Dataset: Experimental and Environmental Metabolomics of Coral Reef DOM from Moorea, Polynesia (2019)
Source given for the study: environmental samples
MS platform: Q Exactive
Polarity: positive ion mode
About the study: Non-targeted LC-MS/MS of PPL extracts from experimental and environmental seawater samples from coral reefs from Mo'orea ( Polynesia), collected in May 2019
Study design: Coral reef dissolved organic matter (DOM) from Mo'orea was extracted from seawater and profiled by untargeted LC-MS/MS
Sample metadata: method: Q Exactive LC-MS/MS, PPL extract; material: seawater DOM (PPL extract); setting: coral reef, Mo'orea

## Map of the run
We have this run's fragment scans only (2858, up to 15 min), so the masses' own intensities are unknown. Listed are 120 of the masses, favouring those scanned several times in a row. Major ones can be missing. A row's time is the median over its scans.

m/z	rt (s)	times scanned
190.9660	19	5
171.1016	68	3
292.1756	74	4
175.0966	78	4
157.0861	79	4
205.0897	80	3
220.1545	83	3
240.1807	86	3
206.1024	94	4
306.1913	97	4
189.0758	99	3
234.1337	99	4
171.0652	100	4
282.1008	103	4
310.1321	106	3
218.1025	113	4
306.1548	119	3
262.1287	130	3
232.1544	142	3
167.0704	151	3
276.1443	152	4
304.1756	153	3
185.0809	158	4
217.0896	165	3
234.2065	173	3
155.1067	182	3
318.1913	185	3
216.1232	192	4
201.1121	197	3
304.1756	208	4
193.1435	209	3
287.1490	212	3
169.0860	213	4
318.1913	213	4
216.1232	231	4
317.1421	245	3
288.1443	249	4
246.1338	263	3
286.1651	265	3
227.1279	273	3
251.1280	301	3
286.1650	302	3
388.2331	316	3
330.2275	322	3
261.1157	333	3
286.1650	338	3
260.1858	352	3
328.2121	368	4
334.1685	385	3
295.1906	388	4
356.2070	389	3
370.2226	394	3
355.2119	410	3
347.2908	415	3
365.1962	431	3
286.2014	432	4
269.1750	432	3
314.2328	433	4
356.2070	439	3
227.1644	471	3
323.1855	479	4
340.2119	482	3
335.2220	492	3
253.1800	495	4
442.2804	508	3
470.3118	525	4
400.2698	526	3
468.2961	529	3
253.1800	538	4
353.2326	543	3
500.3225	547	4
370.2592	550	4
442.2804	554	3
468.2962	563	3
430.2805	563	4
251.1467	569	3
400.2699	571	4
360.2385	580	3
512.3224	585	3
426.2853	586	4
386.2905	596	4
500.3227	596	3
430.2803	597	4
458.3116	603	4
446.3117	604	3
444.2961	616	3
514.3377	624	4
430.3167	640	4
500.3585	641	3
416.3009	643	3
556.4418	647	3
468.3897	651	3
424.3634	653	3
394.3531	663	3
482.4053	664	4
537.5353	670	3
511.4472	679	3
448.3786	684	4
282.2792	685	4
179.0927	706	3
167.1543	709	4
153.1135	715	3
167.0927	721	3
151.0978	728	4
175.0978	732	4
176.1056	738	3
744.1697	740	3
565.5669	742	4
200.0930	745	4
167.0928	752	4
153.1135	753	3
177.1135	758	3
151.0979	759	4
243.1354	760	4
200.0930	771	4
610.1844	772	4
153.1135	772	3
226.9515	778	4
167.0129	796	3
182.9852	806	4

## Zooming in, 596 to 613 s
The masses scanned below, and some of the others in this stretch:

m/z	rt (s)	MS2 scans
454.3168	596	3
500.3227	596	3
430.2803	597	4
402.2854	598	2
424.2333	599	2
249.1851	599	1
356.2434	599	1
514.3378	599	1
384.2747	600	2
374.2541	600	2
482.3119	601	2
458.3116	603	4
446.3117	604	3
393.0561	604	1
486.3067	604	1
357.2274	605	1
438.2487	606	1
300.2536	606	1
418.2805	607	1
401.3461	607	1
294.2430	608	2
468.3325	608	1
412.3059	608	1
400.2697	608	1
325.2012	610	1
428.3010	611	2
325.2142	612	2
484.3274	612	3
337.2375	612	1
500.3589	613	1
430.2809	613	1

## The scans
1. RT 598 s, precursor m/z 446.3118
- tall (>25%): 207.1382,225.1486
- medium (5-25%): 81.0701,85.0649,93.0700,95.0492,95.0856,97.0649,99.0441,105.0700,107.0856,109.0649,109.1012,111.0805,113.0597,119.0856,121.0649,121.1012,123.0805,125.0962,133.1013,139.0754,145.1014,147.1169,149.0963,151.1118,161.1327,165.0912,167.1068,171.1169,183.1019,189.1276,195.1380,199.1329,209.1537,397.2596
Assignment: Fragments: 397.2596 C22H37O6+, 225.1486 C13H21O3+, 207.1382 C13H19O2+, 189.1276 C13H17O+, 121.0649 C8H9O+, 109.0649 C7H9O+. C23H44NO7+; most likely C23H40O7 as [M+NH4]+. No structure assigned.

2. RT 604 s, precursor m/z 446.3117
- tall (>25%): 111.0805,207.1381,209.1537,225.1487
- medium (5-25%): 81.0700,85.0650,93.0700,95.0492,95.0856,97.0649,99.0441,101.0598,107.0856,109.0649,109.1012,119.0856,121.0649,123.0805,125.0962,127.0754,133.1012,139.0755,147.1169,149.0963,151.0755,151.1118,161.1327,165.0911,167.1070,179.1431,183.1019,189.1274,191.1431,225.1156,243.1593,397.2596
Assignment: Fragments: 225.1487 C13H21O3+, 207.1381 C13H19O2+. C23H44NO7+; most likely C23H40O7 as [M+NH4]+. No structure assigned.

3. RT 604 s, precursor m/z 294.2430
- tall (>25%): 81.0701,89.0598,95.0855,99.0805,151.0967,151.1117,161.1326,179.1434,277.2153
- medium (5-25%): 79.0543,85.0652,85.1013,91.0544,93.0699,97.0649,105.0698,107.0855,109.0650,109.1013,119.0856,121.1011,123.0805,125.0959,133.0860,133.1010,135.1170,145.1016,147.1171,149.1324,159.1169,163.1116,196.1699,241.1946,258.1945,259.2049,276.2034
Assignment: Assigned ions: 179.1434 C12H19O+, 161.1326 C12H17+, 99.0805 C6H11O+, 95.0855 C7H11+. Ion formula C18H32NO2+; adduct and structure open.

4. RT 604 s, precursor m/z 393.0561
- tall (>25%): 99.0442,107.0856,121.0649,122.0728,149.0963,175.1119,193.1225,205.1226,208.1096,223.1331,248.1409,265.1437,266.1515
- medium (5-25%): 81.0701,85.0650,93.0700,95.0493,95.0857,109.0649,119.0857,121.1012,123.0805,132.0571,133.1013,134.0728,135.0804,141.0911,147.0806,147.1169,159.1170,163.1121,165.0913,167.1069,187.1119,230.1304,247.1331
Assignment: Fragments with one fitting formula: 141.0911 C8H13O2+, 121.0649 C8H9O+, 109.0649 C7H9O+, 107.0856 C8H11+, 99.0442 C5H7O2+.

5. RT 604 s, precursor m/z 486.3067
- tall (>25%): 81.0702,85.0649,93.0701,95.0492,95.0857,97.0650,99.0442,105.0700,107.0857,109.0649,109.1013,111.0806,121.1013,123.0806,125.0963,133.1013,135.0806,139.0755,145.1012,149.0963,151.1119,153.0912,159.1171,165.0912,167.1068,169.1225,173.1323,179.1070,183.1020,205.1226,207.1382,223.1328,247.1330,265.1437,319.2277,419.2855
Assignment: Peaks explained: 265.1437 C15H21O4+, 183.1020 C10H15O3+, 167.1068 C10H15O2+, 99.0442 C5H7O2+. C25H44NO8+; most likely C25H40O8 as [M+NH4]+. No structure assigned.

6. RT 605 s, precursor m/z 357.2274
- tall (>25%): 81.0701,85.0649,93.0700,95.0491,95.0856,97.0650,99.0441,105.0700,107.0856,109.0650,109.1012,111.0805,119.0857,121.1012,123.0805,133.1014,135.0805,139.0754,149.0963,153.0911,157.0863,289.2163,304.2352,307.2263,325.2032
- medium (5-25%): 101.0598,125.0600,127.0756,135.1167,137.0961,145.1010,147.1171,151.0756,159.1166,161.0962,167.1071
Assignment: Fragments: 157.0863 C8H13O3+, 111.0805 C7H11O+. C19H33O6+; most likely C19H32O6 as [M+H]+. No structure assigned.

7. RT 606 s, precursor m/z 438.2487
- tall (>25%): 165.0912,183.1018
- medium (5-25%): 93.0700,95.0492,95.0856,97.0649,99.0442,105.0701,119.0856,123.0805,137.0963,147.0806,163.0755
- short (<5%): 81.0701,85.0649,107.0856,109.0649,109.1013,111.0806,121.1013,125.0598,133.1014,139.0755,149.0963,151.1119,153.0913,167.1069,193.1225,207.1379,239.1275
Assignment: Peaks explained: 183.1018 C10H15O3+, 163.0755 C10H11O2+, 147.0806 C10H11O+. C23H36NO7+; most likely C23H32O7 as [M+NH4]+. No structure assigned.

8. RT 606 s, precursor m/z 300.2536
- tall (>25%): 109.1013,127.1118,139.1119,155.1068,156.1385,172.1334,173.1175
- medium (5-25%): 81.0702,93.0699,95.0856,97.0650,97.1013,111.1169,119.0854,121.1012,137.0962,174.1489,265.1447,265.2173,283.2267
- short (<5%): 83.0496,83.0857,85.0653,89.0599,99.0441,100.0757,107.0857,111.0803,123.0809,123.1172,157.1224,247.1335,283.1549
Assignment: Peaks explained: 156.1385 C9H18NO+, 127.1118 C8H15O+, 109.1013 C8H13+. Ion formula C17H34NO3+; adduct and structure open.

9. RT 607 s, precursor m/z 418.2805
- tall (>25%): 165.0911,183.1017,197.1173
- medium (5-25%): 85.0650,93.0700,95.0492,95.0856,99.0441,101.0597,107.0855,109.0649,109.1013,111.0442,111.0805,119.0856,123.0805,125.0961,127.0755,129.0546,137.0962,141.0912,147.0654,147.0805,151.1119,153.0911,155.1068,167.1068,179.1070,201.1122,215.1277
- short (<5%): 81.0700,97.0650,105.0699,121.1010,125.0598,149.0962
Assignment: Fragment formulas: 197.1173 C11H17O3+, 183.1017 C10H15O3+, 155.1068 C9H15O2+, 99.0441 C5H7O2+. C21H40NO7+; most likely C21H36O7 as [M+NH4]+. No structure assigned.

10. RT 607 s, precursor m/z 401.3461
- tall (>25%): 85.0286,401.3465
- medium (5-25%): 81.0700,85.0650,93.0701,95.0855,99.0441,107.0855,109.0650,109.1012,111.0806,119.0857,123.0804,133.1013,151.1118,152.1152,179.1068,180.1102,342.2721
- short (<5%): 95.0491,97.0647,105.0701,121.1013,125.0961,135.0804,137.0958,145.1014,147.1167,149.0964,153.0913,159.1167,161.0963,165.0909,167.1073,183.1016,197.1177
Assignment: Tentative composition C23H46NO4+. What was isolated is the M+1 isotope of that ion.

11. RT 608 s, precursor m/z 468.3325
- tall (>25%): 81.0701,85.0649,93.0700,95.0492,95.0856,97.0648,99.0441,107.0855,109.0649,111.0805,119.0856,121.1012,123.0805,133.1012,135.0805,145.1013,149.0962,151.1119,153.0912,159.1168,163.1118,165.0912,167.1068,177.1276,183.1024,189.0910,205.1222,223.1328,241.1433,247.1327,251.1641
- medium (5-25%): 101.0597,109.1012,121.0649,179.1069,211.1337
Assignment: Ion formula C26H46NO6+; adduct and structure open. This scan alone may not settle the call.

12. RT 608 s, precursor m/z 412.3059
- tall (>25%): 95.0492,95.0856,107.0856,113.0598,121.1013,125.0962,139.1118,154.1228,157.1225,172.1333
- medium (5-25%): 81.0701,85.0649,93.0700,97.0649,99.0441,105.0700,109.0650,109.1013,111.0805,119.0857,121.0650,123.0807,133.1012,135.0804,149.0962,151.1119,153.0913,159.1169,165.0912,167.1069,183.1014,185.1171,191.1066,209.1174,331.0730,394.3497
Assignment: Fragment formulas: 157.1225 C9H17O2+, 154.1228 C9H16NO+. Ion formula C23H42NO5+; adduct and structure open.

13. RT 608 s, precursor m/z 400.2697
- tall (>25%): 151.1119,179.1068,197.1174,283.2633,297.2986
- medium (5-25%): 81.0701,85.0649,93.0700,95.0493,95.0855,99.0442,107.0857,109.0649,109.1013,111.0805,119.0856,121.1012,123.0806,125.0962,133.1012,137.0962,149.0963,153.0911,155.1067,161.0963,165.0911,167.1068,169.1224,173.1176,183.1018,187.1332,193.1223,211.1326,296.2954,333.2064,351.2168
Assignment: Assigned ions: 283.2633 C18H35O2+, 197.1174 C11H17O3+, 179.1068 C11H15O2+, 151.1119 C10H15O+. C21H38NO6+; most likely C21H34O6 as [M+NH4]+. No structure assigned.

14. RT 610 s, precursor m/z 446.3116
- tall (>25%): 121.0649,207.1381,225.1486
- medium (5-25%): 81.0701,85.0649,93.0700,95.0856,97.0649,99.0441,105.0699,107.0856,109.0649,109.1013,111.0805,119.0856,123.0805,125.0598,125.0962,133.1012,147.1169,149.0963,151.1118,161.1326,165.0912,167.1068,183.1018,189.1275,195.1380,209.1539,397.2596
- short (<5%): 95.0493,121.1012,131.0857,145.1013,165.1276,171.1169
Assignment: Assigned ions: 225.1486 C13H21O3+, 207.1381 C13H19O2+. C23H44NO7+; most likely C23H40O7 as [M+NH4]+. No structure assigned.

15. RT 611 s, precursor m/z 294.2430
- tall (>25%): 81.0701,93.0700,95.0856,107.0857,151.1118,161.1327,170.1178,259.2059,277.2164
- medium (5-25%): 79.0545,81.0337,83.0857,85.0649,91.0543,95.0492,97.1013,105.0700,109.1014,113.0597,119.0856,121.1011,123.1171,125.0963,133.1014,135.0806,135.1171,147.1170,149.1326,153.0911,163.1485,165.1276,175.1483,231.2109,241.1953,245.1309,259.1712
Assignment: Ion formula C18H32NO2+; adduct and structure open.

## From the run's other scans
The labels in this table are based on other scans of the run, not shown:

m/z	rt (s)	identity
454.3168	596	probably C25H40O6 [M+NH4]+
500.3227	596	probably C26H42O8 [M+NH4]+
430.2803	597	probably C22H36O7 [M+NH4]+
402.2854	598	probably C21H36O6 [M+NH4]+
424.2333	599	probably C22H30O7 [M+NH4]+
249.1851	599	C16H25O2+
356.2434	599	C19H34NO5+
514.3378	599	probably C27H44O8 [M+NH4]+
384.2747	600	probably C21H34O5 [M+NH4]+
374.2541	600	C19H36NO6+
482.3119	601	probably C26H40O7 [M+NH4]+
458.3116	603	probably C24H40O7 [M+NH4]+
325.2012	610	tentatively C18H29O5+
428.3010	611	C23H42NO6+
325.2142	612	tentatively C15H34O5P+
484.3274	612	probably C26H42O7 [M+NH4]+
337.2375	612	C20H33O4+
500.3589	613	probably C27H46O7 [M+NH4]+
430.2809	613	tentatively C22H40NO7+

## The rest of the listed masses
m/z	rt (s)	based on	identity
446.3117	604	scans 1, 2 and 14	probably C23H40O7 [M+NH4]+
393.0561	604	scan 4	not assigned
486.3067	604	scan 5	probably C25H40O8 [M+NH4]+
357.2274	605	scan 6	probably C19H32O6 [M+H]+
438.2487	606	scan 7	probably C23H32O7 [M+NH4]+
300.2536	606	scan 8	C17H34NO3+
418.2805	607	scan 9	probably C21H36O7 [M+NH4]+
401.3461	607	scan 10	perhaps an isotope peak of C23H46NO4+
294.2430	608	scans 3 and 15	C18H32NO2+
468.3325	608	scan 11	probably C26H46NO6+
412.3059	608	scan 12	C23H42NO5+
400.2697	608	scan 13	probably C21H34O6 [M+NH4]+